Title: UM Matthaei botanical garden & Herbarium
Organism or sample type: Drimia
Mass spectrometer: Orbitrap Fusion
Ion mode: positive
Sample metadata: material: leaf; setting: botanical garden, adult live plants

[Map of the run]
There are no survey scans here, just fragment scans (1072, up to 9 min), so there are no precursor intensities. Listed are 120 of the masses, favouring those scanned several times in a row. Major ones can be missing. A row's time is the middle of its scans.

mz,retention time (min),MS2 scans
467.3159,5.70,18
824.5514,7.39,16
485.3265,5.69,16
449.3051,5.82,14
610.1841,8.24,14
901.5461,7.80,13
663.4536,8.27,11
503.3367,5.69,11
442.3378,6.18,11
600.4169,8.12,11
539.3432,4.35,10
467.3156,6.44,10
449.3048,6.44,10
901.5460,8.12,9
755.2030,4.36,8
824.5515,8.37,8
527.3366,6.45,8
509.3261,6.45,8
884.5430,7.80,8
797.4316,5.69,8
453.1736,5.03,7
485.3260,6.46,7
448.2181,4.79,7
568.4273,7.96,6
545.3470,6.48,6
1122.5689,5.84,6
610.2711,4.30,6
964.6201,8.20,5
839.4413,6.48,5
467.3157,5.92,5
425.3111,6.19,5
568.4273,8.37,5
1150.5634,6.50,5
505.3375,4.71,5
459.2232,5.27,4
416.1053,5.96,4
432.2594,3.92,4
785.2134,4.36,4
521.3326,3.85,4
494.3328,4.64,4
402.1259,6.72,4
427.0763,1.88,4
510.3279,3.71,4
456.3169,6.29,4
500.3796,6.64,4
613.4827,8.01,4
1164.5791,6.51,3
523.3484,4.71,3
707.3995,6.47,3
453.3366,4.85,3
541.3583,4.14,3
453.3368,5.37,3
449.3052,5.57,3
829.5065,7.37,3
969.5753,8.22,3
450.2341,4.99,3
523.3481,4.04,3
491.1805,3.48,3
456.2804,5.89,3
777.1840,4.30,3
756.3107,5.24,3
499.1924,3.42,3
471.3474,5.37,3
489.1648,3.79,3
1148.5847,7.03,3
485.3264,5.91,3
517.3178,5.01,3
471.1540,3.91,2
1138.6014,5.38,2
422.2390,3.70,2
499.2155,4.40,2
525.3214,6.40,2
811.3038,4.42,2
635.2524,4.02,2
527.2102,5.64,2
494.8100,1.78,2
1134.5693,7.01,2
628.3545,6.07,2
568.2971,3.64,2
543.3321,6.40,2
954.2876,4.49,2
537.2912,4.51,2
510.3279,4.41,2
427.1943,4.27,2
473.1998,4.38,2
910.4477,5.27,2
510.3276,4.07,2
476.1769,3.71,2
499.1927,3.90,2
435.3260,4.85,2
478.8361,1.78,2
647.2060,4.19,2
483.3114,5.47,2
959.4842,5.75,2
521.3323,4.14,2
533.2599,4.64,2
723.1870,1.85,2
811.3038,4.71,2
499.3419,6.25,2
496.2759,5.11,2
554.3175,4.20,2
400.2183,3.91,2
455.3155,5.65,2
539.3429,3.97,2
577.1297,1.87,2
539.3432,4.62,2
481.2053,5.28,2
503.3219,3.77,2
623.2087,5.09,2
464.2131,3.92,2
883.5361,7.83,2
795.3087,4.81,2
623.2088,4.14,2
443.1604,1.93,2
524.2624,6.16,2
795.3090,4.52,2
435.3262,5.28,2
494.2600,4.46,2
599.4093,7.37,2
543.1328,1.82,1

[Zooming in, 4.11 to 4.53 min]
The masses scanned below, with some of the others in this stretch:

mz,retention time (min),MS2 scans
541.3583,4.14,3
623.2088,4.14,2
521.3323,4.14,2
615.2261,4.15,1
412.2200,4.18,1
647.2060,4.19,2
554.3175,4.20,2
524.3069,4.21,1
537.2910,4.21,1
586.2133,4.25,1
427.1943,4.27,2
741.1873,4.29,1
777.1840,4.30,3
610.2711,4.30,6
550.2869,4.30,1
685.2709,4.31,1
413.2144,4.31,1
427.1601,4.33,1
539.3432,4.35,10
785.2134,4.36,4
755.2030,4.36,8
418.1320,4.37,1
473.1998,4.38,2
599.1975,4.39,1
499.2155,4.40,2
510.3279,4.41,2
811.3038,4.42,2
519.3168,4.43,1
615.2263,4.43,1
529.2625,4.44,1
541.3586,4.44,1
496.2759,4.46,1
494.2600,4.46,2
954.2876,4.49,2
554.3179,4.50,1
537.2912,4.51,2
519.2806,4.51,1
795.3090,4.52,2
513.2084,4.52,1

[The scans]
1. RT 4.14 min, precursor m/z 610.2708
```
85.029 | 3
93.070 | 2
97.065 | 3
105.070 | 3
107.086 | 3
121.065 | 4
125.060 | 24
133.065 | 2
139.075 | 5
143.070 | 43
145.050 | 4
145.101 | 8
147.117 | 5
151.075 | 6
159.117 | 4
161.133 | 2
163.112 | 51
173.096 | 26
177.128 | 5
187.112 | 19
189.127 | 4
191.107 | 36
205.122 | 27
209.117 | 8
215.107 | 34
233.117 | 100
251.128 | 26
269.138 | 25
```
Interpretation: Likely formula C26H40O15 ([M+NH4]+, ion C26H44NO15+).
Fragment ions:
- 121.065: C8H9O+
- 125.060: C7H9O2+
- 139.075: C8H11O2+
- 143.070: C7H11O3+
- 145.101: C11H13+
- 147.117: C11H15+
- 151.075: C9H11O2+
- 163.112: C11H15O+
- 173.096: C12H13O+
- 177.128: C12H17O+
- 187.112: C13H15O+
- 189.127: C13H17O+
- 191.107: C12H15O2+
- 205.122: C13H17O2+
- 209.117: C12H17O3+
- 215.107: C14H15O2+
- 233.117: C14H17O3+
- 251.128: C14H19O4+
- 269.138: C14H21O5+

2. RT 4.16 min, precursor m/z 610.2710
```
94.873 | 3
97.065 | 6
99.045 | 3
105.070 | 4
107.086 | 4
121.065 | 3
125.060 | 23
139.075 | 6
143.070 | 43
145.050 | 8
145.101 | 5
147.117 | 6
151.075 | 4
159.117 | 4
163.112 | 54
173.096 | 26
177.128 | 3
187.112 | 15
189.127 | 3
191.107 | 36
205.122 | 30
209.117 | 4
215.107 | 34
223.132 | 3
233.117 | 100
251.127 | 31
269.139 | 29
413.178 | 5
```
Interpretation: Likely formula C26H40O15 ([M+NH4]+, ion C26H44NO15+).
Fragment ions:
- 97.065: C6H9O+
- 125.060: C7H9O2+
- 139.075: C8H11O2+
- 143.070: C7H11O3+
- 145.050: C6H9O4+
- 145.101: C11H13+
- 147.117: C11H15+
- 151.075: C9H11O2+
- 163.112: C11H15O+
- 173.096: C12H13O+
- 187.112: C13H15O+
- 191.107: C12H15O2+
- 205.122: C13H17O2+
- 209.117: C12H17O3+
- 215.107: C14H15O2+
- 233.117: C14H17O3+
- 251.127: C14H19O4+
- 269.139: C14H21O5+

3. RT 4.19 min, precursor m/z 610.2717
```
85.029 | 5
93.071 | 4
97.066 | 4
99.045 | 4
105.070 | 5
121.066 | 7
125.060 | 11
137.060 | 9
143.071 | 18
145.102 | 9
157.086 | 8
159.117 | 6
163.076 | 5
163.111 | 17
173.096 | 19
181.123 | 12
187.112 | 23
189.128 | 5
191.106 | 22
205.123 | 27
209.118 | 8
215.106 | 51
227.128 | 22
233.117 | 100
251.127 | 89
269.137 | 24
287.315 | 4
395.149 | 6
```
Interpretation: Likely formula C26H40O15 ([M+NH4]+, ion C26H44NO15+).
Fragment ions:
- 85.029: C4H5O2+
- 93.071: C7H9+
- 99.045: C5H7O2+
- 105.070: C8H9+
- 121.066: C8H9O+
- 125.060: C7H9O2+
- 137.060: C8H9O2+
- 143.071: C7H11O3+
- 145.102: C11H13+
- 157.086: C8H13O3+
- 159.117: C12H15+
- 163.076: C10H11O2+
- 163.111: C11H15O+
- 173.096: C12H13O+
- 181.123: C11H17O2+
- 187.112: C13H15O+
- 189.128: C13H17O+
- 205.123: C13H17O2+
- 209.118: C12H17O3+
- 215.106: C14H15O2+
- 227.128: C12H19O4+
- 233.117: C14H17O3+
- 251.127: C14H19O4+
- 269.137: C14H21O5+

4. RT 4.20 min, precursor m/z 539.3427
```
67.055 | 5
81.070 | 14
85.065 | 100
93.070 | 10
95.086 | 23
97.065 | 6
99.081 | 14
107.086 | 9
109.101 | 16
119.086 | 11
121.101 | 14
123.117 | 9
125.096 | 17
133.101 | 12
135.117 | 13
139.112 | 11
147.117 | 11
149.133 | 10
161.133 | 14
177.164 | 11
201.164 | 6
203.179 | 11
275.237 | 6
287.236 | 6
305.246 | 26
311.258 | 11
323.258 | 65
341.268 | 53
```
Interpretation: By mass alone: 161.133 C12H17+, 149.133 C11H17+, 147.117 C11H15+, 135.117 C10H15+, 133.101 C10H13+, 123.117 C9H15+, 121.101 C9H13+, 119.086 C9H11+, 109.101 C8H13+, 107.086 C8H11+, 99.081 C6H11O+, 97.065 C6H9O+, 95.086 C7H11+, 93.070 C7H9+, 85.065 C5H9O+, 81.070 C6H9+, 67.055 C5H7+. No formula scored well. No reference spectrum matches.

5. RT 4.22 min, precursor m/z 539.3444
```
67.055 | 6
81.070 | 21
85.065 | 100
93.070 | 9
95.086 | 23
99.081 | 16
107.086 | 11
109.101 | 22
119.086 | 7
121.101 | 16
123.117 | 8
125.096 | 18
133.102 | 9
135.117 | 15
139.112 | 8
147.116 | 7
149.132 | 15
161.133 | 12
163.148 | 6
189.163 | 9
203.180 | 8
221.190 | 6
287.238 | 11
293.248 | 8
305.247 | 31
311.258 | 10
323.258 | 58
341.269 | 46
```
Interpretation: By mass alone: 163.148 C12H19+, 161.133 C12H17+, 149.132 C11H17+, 147.116 C11H15+, 139.112 C9H15O+, 135.117 C10H15+, 133.102 C10H13+, 125.096 C8H13O+, 123.117 C9H15+, 121.101 C9H13+, 119.086 C9H11+, 109.101 C8H13+, 107.086 C8H11+, 99.081 C6H11O+, 95.086 C7H11+, 93.070 C7H9+, 85.065 C5H9O+, 81.070 C6H9+, 67.055 C5H7+. Tentative formulas, best first: C27H47N4O7+, score 0.12. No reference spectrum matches.

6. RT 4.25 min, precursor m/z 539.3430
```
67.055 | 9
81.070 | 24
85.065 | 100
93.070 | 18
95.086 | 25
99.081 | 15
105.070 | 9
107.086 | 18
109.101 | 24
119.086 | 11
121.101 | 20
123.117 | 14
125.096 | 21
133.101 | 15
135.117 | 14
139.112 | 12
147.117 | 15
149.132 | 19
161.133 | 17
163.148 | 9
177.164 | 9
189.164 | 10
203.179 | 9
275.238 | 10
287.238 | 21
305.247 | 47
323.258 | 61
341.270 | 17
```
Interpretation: By mass alone: 163.148 C12H19+, 161.133 C12H17+, 149.132 C11H17+, 147.117 C11H15+, 135.117 C10H15+, 133.101 C10H13+, 123.117 C9H15+, 121.101 C9H13+, 119.086 C9H11+, 109.101 C8H13+, 107.086 C8H11+, 105.070 C8H9+, 99.081 C6H11O+, 95.086 C7H11+, 93.070 C7H9+, 85.065 C5H9O+, 81.070 C6H9+, 67.055 C5H7+. Tentative formulas, best first: C27H47N4O7+, score 0.11. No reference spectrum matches.

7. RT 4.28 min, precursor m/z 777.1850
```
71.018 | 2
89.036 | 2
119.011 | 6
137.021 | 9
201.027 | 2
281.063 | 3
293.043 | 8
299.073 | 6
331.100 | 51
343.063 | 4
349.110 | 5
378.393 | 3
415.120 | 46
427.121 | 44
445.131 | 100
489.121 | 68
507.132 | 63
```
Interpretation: Likely formula C33H38O20 ([M+Na]+, ion C33H38NaO20+).
Fragment ions:
- 119.011: C5H4NaO2+
- 137.021: C5H6NaO3+
- 293.043: C15H10NaO5+
- 299.073: C11H16NaO8+
- 331.100: C12H20NaO9+
- 349.110: C12H22NaO10+
- 415.120: C16H24NaO11+
- 427.121: C17H24NaO11+
- 445.131: C17H26NaO12+
- 489.121: C18H26NaO14+
- 507.132: C18H28NaO15+

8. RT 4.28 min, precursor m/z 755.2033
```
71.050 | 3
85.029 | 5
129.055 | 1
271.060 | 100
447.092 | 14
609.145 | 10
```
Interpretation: Appears at about the same time as scan 7, and together they fit one molecule, C33H38O20, as [M+Na]+ there and [M+H]+ here. That would make the ion C33H39O20+.
Fragment ions:
- 85.029: C4H5O2+
- 271.060: C15H11O5+
- 447.092: C21H19O11+
- 609.145: C27H29O16+

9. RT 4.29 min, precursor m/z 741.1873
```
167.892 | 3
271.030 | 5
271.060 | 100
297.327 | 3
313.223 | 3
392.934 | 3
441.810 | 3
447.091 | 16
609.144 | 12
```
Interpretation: Best ion formula, uncertain: C32H37O20+.
Fragment ions:
- 271.030: C7H11O11+
- 271.060: C15H11O5+
- 447.091: C21H19O11+
- 609.144: C27H29O16+

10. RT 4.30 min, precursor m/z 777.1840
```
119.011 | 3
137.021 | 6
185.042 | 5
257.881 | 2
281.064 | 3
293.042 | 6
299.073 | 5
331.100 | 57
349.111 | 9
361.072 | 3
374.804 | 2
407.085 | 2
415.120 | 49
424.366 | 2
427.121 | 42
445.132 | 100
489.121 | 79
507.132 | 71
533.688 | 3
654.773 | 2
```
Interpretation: Likely formula C33H38O20 ([M+Na]+, ion C33H38NaO20+).
Fragment ions:
- 137.021: C5H6NaO3+
- 185.042: C6H10NaO5+
- 293.042: C15H10NaO5+
- 299.073: C11H16NaO8+
- 331.100: C12H20NaO9+
- 349.111: C12H22NaO10+
- 415.120: C16H24NaO11+
- 427.121: C17H24NaO11+
- 445.132: C17H26NaO12+
- 489.121: C18H26NaO14+

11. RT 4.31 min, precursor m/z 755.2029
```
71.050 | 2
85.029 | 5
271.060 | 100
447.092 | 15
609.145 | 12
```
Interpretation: Appears at about the same time as scan 7, and together they fit one molecule, C33H38O20, as [M+Na]+ there and [M+H]+ here. So this ion is probably C33H39O20+.
Fragment ions:
- 85.029: C4H5O2+
- 271.060: C15H11O5+
- 447.092: C21H19O11+
- 609.145: C27H29O16+

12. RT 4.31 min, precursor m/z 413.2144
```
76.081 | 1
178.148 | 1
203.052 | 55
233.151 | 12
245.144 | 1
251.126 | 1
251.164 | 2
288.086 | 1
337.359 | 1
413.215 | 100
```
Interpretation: Composition C19H34NaO8+; not identified further.
Fragment ions:
- 203.052: C6H12NaO6+
- 233.151: C13H22NaO2+
- 413.215: precursor

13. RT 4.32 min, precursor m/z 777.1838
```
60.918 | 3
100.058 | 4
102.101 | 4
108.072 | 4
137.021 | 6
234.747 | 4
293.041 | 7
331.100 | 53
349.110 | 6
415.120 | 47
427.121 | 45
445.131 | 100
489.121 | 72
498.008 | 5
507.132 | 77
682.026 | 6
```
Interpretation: Likely formula C33H38O20 ([M+Na]+, ion C33H38NaO20+).
Fragment ions:
- 137.021: C5H6NaO3+
- 293.041: C15H10NaO5+
- 331.100: C12H20NaO9+
- 349.110: C12H22NaO10+
- 415.120: C16H24NaO11+
- 427.121: C17H24NaO11+
- 445.131: C17H26NaO12+
- 489.121: C18H26NaO14+

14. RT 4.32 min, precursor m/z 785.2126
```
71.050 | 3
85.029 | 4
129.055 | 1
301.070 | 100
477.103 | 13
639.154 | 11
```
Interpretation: Likely formula C34H40O21 ([M+H]+, ion C34H41O21+). Class: Flavonoids.
Fragment ions:
- 301.070: C16H13O6+
- 477.103: C22H21O12+
- 639.154: C28H31O17+

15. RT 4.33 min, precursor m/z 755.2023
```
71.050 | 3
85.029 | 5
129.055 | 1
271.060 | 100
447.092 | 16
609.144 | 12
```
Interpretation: Elutes with scan 7, and the two masses fit one molecule, C33H38O20, as [M+Na]+ there and [M+H]+ here. The ion is then C33H39O20+.
Fragment ions:
- 85.029: C4H5O2+
- 271.060: C15H11O5+
- 447.092: C21H19O11+
- 609.144: C27H29O16+

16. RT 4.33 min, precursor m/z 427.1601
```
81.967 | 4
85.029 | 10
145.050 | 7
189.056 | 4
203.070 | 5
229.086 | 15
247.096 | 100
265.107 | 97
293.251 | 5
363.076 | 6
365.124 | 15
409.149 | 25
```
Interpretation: Composition C20H27O10+; not identified further.
Fragment ions:
- 85.029: C4H5O2+
- 145.050: C6H9O4+
- 189.056: C11H9O3+
- 203.070: C12H11O3+
- 229.086: C14H13O3+
- 247.096: C14H15O4+
- 265.107: C14H17O5+
- 365.124: C18H21O8+ loss of C2H6O2
- 409.149: C20H25O9+ loss of H2O

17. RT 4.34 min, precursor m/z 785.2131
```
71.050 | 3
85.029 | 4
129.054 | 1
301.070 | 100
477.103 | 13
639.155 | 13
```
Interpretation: Likely formula C34H40O21 ([M+H]+, ion C34H41O21+). Class: Flavonoids.
Fragment ions:
- 85.029: C4H5O2+
- 301.070: C16H13O6+
- 477.103: C22H21O12+
- 639.155: C28H31O17+

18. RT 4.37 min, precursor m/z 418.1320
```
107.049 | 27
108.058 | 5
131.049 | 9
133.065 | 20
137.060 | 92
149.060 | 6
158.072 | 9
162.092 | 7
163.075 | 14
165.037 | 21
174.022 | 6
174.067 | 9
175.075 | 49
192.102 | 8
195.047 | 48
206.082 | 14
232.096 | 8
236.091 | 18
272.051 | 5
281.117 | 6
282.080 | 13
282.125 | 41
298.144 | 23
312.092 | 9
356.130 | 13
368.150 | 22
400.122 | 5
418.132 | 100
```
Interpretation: Best ion formula, uncertain: C21H24NO6S+.
Fragment ions:
- 107.049: C7H7O+
- 131.049: C9H7O+
- 133.065: C9H9O+
- 137.060: C8H9O2+
- 149.060: C9H9O2+
- 162.092: C10H12NO+
- 163.075: C10H11O2+
- 165.037: C9H9OS+
- 174.022: C6H8NO3S+
- 174.067: C11H10O2+•
- 175.075: C11H11O2+
- 192.102: C11H14NO2+
- 195.047: C10H11O2S+
- 206.082: C11H12NO3+
- 232.096: C13H14NO3+
- 236.091: C12H14NO4+
- 281.117: C18H17O3+
- 282.080: C13H16NO4S+
- 282.125: C18H18O3+•
- 298.144: C18H20NO3+
- 312.092: C14H18NO5S+
- 356.130: C20H22NO3S+ loss of CH2O3
- 368.150: C21H22NO5+ loss of H2OS
- 400.122: C21H22NO5S+ loss of H2O
- 418.132: precursor

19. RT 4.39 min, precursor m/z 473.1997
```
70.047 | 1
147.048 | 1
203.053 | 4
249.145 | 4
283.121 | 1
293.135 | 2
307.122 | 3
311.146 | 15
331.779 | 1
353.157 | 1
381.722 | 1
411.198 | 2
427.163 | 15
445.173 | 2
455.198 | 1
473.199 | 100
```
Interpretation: Losses from the precursor: C6H10O5 to 311.146, C6H12O6 to 293.135. No formula scored well. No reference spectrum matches.

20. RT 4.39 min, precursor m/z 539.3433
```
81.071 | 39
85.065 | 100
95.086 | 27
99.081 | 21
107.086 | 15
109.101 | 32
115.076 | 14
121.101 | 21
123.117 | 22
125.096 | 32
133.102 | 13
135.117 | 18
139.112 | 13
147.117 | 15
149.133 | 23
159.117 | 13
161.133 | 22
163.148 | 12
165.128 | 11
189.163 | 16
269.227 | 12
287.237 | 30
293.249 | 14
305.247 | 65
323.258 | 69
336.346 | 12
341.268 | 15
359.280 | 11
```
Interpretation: Losses from the precursor: C6H12O6 to 359.280. By mass alone: 165.128 C11H17O+, 163.148 C12H19+, 161.133 C12H17+, 159.117 C12H15+, 149.133 C11H17+, 147.117 C11H15+, 139.112 C9H15O+, 135.117 C10H15+, 133.102 C10H13+, 123.117 C9H15+, 121.101 C9H13+, 115.076 C6H11O2+, 109.101 C8H13+, 107.086 C8H11+, 99.081 C6H11O+, 95.086 C7H11+, 85.065 C5H9O+, 81.071 C6H9+. Tentative formulas, best first: C27H47N4O7+, score 0.11. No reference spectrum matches.

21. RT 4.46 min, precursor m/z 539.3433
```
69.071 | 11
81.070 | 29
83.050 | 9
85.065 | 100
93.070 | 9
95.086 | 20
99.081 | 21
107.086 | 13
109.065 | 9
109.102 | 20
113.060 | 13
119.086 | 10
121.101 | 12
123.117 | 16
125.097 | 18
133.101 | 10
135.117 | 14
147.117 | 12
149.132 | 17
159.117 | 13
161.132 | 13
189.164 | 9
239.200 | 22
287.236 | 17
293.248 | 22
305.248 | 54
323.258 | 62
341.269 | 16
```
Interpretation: By mass alone: 161.132 C12H17+, 159.117 C12H15+, 149.132 C11H17+, 147.117 C11H15+, 135.117 C10H15+, 133.101 C10H13+, 125.097 C8H13O+, 123.117 C9H15+, 121.101 C9H13+, 119.086 C9H11+, 113.060 C6H9O2+, 109.102 C8H13+, 109.065 C7H9O+, 107.086 C8H11+, 99.081 C6H11O+, 95.086 C7H11+, 93.070 C7H9+, 85.065 C5H9O+, 83.050 C5H7O+, 81.070 C6H9+, 69.071 C5H9+. Tentative formulas, best first: C27H47N4O7+, score 0.14. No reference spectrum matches.

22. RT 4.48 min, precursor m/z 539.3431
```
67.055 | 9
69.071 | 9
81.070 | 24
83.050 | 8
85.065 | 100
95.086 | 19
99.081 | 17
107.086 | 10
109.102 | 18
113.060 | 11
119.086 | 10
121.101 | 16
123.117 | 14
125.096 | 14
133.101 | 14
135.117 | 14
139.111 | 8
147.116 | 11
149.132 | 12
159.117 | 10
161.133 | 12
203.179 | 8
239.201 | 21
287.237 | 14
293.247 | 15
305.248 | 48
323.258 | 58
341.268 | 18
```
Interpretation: Best ion formula, uncertain: C26H51O11+. This ion alone may not settle the call.
Fragment ions:
- 67.055: C5H7+
- 69.071: C5H9+
- 81.070: C6H9+
- 83.050: C5H7O+
- 85.065: C5H9O+
- 95.086: C7H11+
- 99.081: C6H11O+
- 107.086: C8H11+
- 109.102: C8H13+
- 113.060: C6H9O2+
- 119.086: C9H11+
- 121.101: C9H13+
- 123.117: C9H15+
- 125.096: C8H13O+
- 133.101: C10H13+
- 135.117: C10H15+
- 139.111: C9H15O+
- 147.116: C11H15+
- 149.132: C11H17+
- 159.117: C12H15+
- 161.133: C12H17+
- 203.179: C15H23+
- 239.201: C15H27O2+
- 287.237: C20H31O+
- 293.247: C19H33O2+
- 341.268: C20H37O4+

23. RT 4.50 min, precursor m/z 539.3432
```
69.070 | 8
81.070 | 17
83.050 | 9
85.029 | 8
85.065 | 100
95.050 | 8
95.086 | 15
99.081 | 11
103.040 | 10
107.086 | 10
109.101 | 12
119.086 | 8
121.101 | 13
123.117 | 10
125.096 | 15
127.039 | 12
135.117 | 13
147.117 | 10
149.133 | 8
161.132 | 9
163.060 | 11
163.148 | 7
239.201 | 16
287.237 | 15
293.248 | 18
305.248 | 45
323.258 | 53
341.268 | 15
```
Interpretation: By mass alone: 163.148 C12H19+, 161.132 C12H17+, 149.133 C11H17+, 147.117 C11H15+, 135.117 C10H15+, 127.039 C6H7O3+, 125.096 C8H13O+, 123.117 C9H15+, 121.101 C9H13+, 119.086 C9H11+, 109.101 C8H13+, 107.086 C8H11+, 103.040 C4H7O3+, 99.081 C6H11O+, 95.086 C7H11+, 95.050 C6H7O+, 85.065 C5H9O+, 85.029 C4H5O2+, 83.050 C5H7O+, 81.070 C6H9+, 69.070 C5H9+. Tentative formulas, best first: C27H47N4O7+, score 0.13. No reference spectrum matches.

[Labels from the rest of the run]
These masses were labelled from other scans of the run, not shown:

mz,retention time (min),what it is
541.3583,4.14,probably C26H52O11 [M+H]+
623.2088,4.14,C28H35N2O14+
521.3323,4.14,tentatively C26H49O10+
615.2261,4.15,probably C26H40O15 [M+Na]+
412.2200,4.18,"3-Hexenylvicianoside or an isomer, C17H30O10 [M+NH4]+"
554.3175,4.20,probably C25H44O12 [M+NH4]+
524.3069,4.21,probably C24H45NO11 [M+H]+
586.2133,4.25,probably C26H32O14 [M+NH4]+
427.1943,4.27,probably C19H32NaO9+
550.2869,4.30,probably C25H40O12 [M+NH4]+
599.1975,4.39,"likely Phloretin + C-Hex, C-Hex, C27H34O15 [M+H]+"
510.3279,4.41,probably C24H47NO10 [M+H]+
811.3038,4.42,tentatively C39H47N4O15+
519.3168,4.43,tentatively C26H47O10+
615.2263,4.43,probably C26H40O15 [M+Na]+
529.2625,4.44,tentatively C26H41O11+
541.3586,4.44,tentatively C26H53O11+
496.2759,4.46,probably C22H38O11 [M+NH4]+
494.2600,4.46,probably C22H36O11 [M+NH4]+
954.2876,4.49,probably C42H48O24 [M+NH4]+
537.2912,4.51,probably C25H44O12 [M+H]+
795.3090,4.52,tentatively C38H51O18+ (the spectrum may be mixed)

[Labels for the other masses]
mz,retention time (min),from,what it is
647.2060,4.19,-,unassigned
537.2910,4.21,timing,probably [M+H]+ of the molecule that gives 554.3175 (C25H44O12)
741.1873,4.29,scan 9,tentatively C32H37O20+
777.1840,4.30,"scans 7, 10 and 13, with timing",probably [M+Na]+ of the molecule that gives 755.2030 (C33H38O20)
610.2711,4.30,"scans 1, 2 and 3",probably C26H40O15 [M+NH4]+
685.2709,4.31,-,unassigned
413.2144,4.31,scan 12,C19H34NaO8+
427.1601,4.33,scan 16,C20H27O10+
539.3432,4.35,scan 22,tentatively C26H51O11+
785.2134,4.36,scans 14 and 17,probably C34H40O21 [M+H]+
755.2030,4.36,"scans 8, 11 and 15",probably C33H38O20 [M+H]+
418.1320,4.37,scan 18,tentatively C21H24NO6S+
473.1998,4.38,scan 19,unassigned
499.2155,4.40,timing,probably [M+Na]+ of the molecule that gives 494.2600 (C22H36O11)
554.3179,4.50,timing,probably [M+NH4]+ of the molecule that gives 537.2912 (C25H44O12)
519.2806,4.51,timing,probably [M+H-H2O]+ of the molecule that gives 537.2912 (C25H44O12)
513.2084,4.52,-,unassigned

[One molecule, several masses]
- At 4.20 min, 2 masses probably come from one molecule, C25H44O12: 554.3175 [M+NH4]+ and 537.2910 [M+H]+.
- At 4.36 min, 2 masses probably come from one molecule, C33H38O20: 755.2030 [M+H]+ and 777.1840 [M+Na]+.
- At 4.46 min, 2 masses probably come from one molecule, C22H36O11: 494.2600 [M+NH4]+ and 499.2155 [M+Na]+.
- At 4.51 min, 3 masses probably come from one molecule, C25H44O12: 537.2912 [M+H]+, 554.3179 [M+NH4]+ and 519.2806 [M+H-H2O]+.